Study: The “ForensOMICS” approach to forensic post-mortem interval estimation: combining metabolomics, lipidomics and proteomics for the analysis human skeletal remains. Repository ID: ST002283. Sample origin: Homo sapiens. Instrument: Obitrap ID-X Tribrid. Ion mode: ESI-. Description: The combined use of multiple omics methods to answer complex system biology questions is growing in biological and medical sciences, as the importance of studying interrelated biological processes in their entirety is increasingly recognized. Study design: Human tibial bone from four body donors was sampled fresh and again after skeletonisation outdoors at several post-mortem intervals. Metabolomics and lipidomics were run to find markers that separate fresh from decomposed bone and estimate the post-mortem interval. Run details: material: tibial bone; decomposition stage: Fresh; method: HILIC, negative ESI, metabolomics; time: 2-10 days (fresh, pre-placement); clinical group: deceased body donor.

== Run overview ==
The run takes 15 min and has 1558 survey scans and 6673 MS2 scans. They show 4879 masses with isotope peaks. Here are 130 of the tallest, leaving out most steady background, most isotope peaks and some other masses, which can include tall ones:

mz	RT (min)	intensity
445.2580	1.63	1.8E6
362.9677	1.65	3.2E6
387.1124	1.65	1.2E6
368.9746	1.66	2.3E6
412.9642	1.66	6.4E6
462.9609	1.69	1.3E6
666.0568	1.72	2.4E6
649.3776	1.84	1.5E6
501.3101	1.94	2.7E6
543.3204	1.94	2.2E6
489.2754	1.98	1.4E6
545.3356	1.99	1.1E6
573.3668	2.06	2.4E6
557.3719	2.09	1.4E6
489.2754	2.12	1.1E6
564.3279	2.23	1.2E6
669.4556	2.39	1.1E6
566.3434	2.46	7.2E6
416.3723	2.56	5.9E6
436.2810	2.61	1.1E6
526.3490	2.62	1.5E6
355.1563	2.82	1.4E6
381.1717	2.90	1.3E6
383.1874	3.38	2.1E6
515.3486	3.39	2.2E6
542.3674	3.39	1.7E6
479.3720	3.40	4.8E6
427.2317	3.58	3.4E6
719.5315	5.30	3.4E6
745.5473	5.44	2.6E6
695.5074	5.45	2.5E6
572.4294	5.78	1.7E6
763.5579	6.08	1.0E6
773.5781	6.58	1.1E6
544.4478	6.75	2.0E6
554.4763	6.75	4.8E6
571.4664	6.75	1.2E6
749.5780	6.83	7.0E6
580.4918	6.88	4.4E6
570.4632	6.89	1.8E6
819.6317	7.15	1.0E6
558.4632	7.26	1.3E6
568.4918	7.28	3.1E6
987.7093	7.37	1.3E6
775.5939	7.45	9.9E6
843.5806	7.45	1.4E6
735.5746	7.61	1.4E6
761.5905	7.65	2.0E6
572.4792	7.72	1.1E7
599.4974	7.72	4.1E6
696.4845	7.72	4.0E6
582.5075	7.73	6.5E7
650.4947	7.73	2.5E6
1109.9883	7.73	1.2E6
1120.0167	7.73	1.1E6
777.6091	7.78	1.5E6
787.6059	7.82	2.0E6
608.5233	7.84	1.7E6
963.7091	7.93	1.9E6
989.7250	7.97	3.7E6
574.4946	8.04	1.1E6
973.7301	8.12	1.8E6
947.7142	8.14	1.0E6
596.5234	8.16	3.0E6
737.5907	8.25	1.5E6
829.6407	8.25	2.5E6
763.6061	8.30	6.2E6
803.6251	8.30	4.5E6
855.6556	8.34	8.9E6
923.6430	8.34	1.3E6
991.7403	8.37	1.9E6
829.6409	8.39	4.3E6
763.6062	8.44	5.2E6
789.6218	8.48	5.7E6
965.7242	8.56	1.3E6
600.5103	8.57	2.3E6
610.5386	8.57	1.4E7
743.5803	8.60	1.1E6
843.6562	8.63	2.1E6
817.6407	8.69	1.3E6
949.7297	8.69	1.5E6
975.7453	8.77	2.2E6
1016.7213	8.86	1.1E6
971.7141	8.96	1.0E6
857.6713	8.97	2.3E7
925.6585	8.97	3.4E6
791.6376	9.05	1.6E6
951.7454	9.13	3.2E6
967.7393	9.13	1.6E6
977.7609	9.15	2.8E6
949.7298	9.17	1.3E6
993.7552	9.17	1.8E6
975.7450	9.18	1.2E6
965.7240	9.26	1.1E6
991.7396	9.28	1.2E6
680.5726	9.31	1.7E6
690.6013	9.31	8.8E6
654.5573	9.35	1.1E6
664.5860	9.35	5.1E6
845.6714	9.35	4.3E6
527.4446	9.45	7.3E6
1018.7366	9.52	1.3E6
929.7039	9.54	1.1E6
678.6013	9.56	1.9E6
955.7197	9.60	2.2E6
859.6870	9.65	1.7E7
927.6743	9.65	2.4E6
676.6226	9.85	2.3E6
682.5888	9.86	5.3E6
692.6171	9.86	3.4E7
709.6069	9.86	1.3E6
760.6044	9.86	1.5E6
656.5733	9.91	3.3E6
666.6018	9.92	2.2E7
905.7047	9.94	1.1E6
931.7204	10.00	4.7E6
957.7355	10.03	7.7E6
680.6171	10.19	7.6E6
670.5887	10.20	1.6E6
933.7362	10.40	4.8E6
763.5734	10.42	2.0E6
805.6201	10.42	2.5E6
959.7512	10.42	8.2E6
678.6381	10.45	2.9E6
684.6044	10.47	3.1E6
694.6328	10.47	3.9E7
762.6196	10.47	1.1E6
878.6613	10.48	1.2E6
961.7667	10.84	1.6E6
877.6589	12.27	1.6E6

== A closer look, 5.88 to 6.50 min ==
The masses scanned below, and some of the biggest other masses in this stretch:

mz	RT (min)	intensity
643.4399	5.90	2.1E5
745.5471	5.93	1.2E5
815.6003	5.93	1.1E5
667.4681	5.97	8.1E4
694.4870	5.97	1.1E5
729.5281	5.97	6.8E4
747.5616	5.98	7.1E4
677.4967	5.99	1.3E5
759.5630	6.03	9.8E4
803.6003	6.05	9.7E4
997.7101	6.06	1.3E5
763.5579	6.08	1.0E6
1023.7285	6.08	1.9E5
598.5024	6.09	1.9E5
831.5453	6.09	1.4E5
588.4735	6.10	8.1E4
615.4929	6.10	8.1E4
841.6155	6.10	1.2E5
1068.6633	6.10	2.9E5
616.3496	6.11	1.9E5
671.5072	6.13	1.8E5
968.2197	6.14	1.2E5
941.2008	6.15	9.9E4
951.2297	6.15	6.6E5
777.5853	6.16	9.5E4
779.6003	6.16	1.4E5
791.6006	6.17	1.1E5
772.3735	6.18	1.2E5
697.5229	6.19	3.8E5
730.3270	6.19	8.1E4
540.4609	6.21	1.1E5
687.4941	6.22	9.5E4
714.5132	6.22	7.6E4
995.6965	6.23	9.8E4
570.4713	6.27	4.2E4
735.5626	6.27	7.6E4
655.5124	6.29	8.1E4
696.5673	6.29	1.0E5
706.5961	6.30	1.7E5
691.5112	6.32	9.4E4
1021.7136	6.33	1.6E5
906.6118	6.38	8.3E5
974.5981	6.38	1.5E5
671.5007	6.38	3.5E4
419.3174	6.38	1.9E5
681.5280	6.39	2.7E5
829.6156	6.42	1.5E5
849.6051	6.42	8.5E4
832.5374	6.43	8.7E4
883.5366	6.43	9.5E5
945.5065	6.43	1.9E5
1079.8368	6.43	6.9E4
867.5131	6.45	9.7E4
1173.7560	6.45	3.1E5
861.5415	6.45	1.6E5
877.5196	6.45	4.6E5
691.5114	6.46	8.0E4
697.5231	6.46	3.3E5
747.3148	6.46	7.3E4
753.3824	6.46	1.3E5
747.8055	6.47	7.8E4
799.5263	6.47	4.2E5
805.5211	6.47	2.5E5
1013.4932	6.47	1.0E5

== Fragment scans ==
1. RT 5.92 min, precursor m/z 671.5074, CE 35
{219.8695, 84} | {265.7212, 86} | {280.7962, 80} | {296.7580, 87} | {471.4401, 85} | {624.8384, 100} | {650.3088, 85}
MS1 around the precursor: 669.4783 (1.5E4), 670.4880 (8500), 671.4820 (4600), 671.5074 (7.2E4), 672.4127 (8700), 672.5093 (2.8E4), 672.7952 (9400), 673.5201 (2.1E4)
Likely inorganic or metal-containing ion.

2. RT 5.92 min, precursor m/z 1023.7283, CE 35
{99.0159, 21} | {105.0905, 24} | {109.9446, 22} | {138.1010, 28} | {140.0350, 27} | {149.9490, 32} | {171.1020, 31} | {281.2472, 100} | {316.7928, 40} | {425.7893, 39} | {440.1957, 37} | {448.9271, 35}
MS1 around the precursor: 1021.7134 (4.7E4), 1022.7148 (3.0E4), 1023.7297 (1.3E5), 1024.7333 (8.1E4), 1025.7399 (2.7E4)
No confident formula. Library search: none.

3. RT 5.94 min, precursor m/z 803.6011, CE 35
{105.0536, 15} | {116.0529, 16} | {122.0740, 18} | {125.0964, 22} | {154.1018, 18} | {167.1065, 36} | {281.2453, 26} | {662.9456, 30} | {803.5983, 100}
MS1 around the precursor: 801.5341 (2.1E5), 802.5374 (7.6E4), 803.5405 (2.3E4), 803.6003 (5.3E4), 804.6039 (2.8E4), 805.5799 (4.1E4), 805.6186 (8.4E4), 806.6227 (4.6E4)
Tentative composition C48H83O9-.
Peak assignments: 803.5983 C48H83O9- (precursor) | 281.2453 C18H33O2- | 167.1065 C10H15O2- | 125.0964 C8H13O-

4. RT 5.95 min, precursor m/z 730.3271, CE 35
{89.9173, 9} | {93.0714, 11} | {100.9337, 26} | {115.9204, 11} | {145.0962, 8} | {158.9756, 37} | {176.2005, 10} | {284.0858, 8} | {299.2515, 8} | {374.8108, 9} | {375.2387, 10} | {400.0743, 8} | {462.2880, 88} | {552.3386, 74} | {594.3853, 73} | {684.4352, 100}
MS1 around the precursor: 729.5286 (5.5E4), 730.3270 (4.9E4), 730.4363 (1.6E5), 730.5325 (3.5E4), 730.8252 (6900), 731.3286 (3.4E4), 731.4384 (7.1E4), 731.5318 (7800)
No confident formula. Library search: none. The spectrum may be mixed.

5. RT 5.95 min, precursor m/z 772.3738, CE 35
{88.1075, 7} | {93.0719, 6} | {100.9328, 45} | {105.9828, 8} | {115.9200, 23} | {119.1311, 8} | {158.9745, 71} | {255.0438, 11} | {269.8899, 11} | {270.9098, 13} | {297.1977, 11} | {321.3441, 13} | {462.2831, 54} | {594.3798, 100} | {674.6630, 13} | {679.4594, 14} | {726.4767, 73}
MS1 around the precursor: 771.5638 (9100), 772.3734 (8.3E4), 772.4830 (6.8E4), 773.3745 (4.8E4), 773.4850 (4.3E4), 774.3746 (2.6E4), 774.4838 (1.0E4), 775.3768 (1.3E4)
No confident formula. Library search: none.

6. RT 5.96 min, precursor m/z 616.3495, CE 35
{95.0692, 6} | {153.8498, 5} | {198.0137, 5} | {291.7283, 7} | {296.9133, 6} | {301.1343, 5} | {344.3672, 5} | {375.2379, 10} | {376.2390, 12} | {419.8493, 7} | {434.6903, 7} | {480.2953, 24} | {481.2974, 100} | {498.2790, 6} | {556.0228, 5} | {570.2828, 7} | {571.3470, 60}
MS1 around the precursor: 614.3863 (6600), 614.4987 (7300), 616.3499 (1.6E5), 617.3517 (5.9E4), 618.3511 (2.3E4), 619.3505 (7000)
Ranked ion formulas (unconfirmed): C27H55NO12P- 0.18. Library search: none.

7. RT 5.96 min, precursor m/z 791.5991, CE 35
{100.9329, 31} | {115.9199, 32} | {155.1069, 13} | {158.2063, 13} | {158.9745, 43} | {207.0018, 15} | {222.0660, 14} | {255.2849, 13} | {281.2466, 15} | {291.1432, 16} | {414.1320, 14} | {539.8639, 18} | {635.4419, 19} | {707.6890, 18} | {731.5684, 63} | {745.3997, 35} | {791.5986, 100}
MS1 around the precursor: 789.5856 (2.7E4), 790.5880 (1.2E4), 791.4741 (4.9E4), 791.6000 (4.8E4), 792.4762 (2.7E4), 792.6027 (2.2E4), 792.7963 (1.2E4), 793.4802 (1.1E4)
Tentative composition C47H83O9-. This scan alone may not settle the call. Some main peaks are unassigned, so the spectrum may be mixed. The spectrum may be mixed.

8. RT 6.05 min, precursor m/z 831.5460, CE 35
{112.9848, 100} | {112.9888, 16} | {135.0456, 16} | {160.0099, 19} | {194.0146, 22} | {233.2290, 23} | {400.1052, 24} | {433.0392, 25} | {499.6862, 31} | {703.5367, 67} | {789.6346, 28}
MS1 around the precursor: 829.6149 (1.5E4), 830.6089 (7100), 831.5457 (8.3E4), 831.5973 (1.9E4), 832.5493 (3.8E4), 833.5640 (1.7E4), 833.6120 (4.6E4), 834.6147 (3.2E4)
Tentative composition C41H81N2NaO11P-. Another ion of the same compound would help confirm this.
Peak assignments: 135.0456 C8H7O2- | 112.9848 C2H2NaO4-

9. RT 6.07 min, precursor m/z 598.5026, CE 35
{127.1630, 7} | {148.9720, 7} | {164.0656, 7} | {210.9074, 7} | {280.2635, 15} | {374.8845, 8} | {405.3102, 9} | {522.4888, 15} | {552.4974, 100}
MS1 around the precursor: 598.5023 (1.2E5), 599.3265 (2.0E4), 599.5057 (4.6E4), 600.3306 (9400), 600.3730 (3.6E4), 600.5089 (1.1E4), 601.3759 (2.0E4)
The ion is C35H68NO6-.
Peak assignments: 552.4974 C34H66NO4- (loss of CH2O2) | 522.4888 C33H64NO3- (loss of C2H4O3) | 280.2635 C18H34NO-

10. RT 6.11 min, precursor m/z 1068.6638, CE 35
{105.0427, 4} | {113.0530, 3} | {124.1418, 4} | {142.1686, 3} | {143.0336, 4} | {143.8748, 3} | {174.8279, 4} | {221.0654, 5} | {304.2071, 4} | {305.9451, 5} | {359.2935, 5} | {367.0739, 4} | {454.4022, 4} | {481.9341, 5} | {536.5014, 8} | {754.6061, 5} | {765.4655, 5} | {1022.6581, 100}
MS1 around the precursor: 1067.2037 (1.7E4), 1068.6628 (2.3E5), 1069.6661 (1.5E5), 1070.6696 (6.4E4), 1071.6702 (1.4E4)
Tentative composition C53H98NO20-. This scan alone may not settle the call.
Peak assignments: 1022.6581 C52H96NO18- (loss of CH2O2) | 765.4655 C38H69O15- | 754.6061 C40H84NO11- | 454.4022 C31H52NO- | 359.2935 C24H39O2- | 304.2071 C22H26N- | 221.0654 C8H13O7- | 143.0336 C6H7O4-

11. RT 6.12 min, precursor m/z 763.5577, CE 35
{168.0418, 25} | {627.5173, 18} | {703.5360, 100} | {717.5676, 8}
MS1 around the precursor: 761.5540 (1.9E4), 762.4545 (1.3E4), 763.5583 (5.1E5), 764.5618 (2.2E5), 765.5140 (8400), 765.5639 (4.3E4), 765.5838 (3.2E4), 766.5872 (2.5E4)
Probably SM 34:1;O3, C39H79N2O7P, as [M+HCOO]-. This scan alone may not settle the call.
Peak assignments: 703.5360 C38H76N2O7P- (loss of C2H4O2) | 168.0418 C4H11NO4P-

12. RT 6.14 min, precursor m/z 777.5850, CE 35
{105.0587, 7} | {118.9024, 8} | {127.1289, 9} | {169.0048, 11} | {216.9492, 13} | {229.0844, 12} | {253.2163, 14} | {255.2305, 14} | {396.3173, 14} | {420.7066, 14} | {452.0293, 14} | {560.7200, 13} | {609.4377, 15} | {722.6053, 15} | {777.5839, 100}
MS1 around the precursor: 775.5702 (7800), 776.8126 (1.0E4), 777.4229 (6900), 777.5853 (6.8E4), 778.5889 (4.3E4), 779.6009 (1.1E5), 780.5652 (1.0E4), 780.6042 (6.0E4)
Tentative composition C46H81O9-. This scan alone may not settle the call.

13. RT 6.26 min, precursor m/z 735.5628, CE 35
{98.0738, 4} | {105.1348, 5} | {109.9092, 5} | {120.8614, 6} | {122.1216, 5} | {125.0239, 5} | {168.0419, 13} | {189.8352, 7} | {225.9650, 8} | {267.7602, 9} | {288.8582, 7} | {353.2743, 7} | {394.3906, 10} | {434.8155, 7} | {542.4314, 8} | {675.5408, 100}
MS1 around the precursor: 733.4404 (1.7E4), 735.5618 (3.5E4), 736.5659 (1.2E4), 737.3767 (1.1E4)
[M+HCOO]- of SM 33:0;O2, C38H79N2O6P (rule-based lipid annotation).
Peak assignments: 675.5408 C37H76N2O6P- (loss of C2H4O2) | 542.4314 C31H61NO4P- (loss of C8H19NO4) | 168.0419 C4H11NO4P- | 125.0239 C6H5O3-

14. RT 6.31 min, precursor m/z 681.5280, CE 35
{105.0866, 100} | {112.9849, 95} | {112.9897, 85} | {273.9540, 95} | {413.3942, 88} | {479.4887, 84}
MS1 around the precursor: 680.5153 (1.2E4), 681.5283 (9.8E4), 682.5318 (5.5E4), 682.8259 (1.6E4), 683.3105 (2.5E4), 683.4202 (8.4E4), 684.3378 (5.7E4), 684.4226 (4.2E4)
The ion is C40H73O8-. This scan alone may not settle the call. Some main peaks are unassigned, so the spectrum may be mixed.

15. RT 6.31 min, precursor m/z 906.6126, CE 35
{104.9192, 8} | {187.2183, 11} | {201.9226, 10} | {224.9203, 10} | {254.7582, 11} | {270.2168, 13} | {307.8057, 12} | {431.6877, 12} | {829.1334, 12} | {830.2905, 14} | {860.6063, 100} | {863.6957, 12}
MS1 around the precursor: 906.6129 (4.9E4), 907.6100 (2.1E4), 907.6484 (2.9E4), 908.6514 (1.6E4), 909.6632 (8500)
Tentative composition C51H89NO10P-. This scan alone may not settle the call.
Peak assignments: 860.6063 C50H87NO8P- (loss of CH2O2)

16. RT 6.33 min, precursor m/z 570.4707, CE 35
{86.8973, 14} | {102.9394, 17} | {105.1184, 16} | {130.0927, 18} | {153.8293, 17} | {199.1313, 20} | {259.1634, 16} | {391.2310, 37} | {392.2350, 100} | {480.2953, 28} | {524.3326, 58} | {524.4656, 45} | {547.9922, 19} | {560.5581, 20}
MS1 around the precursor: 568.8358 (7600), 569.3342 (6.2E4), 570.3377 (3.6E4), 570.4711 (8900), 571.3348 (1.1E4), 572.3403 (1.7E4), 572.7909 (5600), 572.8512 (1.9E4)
Tentative composition C33H64NO6-. This scan alone may not settle the call. Some main peaks are unassigned, so the spectrum may be mixed. The spectrum may be mixed.

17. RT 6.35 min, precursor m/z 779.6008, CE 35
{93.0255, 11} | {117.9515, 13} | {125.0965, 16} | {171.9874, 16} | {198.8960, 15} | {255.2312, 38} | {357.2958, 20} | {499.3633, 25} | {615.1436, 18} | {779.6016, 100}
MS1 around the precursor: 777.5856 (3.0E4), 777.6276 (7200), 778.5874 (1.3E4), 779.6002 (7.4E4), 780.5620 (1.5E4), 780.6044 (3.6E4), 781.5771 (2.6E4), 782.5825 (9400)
The ion is C46H83O9-. This scan alone may not settle the call.

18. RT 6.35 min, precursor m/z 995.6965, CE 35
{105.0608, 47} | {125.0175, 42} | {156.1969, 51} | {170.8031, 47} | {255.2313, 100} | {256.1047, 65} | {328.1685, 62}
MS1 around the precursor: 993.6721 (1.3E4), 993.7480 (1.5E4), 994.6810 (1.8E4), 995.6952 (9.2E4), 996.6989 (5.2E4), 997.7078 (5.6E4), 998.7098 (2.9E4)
Tentatively the lipid PI O-47:5 (C56H101O12P, [M-H]-).
Peak assignments: 255.2313 C16H31O2-

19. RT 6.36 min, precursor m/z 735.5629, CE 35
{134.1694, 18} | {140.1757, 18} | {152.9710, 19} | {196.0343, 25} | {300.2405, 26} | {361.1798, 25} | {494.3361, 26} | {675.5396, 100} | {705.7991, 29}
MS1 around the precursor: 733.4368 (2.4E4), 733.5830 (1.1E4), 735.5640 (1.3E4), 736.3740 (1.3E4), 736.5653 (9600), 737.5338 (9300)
Tentatively the lipid PE-Cer 35:0;O2 (C37H77N2O6P, [M+CH3COO]-). This scan alone may not settle the call.
Peak assignments: 675.5396 C37H76N2O6P- (loss of C2H4O2)

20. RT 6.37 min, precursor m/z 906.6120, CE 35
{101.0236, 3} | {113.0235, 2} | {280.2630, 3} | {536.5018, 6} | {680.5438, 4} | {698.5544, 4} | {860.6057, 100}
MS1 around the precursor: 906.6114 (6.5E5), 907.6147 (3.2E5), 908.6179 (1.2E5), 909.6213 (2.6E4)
The ion is C47H88NO15-. Class: Sphingolipids.
Peak assignments: 860.6057 C46H86NO13- (loss of CH2O2) | 536.5018 C34H66NO3-

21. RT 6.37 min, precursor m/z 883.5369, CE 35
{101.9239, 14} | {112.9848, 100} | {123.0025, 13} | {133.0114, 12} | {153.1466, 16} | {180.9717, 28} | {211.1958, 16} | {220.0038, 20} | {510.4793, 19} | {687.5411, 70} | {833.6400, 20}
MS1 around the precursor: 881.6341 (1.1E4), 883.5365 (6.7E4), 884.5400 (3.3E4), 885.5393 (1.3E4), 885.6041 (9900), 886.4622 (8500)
Tentative composition C47H80O13P-. This scan alone may not settle the call. Some main peaks are unassigned, so the spectrum may be mixed.

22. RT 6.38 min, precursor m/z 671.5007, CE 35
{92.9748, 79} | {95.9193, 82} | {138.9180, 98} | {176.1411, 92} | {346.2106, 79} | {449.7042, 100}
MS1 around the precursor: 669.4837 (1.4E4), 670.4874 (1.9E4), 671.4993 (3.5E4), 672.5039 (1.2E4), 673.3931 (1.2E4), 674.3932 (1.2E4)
Likely inorganic or metal-containing ion.

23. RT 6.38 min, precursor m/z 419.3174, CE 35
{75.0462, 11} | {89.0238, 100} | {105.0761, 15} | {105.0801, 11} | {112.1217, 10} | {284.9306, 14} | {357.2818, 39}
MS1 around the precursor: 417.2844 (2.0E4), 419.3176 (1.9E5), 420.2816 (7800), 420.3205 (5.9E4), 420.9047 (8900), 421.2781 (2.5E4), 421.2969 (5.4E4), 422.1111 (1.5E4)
Ranked ion formulas (unconfirmed): C26H43O4- 0.65. Top candidate: [M-H]- of C26H44O4. If C26H43O4-: assigned ions: 357.2818 C24H37O2-, 89.0238 C3H5O3-, 75.0462 C3H7O2-. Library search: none.

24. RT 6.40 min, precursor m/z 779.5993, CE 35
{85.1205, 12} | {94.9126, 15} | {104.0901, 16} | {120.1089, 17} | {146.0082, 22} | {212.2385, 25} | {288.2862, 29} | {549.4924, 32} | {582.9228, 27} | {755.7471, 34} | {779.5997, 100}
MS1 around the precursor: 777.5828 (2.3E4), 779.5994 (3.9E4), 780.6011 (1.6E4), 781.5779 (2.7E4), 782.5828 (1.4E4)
Tentative composition C46H83O9-. This scan alone may not settle the call. Some main peaks are unassigned, so the spectrum may be mixed.

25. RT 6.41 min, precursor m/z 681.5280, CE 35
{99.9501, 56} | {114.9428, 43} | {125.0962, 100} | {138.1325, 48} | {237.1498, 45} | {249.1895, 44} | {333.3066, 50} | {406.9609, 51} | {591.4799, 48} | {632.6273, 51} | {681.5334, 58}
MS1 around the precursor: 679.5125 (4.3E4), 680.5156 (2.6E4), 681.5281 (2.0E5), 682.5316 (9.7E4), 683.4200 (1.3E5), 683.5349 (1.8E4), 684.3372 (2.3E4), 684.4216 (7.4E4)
The ion is C40H73O8-. This scan alone may not settle the call. Some main peaks are unassigned, so the spectrum may be mixed.

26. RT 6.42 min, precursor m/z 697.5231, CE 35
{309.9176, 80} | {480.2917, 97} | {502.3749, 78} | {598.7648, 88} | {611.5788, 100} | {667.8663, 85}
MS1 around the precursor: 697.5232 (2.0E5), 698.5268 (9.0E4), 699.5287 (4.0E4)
Likely inorganic or metal-containing ion.

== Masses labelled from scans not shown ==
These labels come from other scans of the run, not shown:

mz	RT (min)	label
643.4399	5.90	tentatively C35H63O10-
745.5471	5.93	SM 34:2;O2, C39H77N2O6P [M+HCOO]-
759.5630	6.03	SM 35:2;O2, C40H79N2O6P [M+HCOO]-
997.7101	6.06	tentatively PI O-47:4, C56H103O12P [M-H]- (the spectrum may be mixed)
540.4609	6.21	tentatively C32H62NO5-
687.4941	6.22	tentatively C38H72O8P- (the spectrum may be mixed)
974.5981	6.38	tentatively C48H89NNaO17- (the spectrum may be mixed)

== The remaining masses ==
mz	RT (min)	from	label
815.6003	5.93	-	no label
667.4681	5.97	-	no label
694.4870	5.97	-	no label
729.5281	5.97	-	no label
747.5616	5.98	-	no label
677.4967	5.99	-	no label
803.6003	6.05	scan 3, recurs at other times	tentatively C48H83O9- (perhaps background, or a peak's tail)
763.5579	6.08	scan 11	likely SM 34:1;O3, C39H79N2O7P [M+HCOO]-
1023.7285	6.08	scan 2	no label
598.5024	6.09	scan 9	C35H68NO6-, which with 588.4735 and 615.4929 fits [M+HCOO]- of C34H67NO4
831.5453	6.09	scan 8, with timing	probably [M+HCOO+HCOONa]- of the molecule that gives 763.5579 (likely SM 34:1;O3)
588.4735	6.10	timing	probably [M+Cl]- of the molecule that gives 598.5024 (C34H67NO4)
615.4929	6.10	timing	probably [M+NO3]- of the molecule that gives 598.5024 (C34H67NO4)
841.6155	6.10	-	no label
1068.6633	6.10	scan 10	tentatively C53H98NO20-
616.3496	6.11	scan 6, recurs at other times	no label (perhaps background, or a peak's tail)
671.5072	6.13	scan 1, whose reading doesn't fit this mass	no label
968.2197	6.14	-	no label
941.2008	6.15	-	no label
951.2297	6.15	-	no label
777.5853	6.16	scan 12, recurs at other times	tentatively C46H81O9- (perhaps background, or a peak's tail)
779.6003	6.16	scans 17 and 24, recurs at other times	probably C46H83O9- (perhaps background, or a peak's tail)
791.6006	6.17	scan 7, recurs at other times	tentatively C47H83O9- (the spectrum may be mixed) (perhaps background, or a peak's tail)
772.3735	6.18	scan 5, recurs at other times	no label (perhaps background, or a peak's tail)
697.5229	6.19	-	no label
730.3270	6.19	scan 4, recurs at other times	no label (perhaps background, or a peak's tail)
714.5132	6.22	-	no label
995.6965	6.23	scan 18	tentatively PI O-47:5, C56H101O12P [M-H]-
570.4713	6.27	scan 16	tentatively C33H64NO6- (the spectrum may be mixed)
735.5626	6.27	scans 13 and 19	SM 33:0;O2, C38H79N2O6P [M+HCOO]-
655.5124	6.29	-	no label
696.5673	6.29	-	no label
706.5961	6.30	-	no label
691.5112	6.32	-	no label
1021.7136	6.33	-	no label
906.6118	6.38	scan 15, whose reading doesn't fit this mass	no label
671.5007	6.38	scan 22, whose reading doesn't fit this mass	no label
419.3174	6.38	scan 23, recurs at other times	no label (perhaps background, or a peak's tail)
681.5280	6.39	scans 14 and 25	probably C40H73O8- (the spectrum may be mixed)
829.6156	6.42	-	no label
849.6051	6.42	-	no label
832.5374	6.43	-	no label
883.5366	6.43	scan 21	tentatively C47H80O13P- (the spectrum may be mixed)
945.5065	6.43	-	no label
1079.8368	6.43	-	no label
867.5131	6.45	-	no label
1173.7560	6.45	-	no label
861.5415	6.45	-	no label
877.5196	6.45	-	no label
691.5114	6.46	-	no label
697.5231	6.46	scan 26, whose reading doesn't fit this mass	no label
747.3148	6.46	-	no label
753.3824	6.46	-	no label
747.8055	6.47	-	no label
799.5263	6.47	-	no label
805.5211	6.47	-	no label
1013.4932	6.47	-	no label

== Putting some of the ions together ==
- At 6.08 min, 2 masses probably come from one molecule, likely SM 34:1;O3 (C39H79N2O7P): 763.5579 [M+HCOO]- and 831.5453 [M+HCOO+HCOONa]-.
- At 6.09 min, 3 masses probably come from one molecule, C34H67NO4: 598.5024 [M+HCOO]-, 588.4735 [M+Cl]- and 615.4929 [M+NO3]-.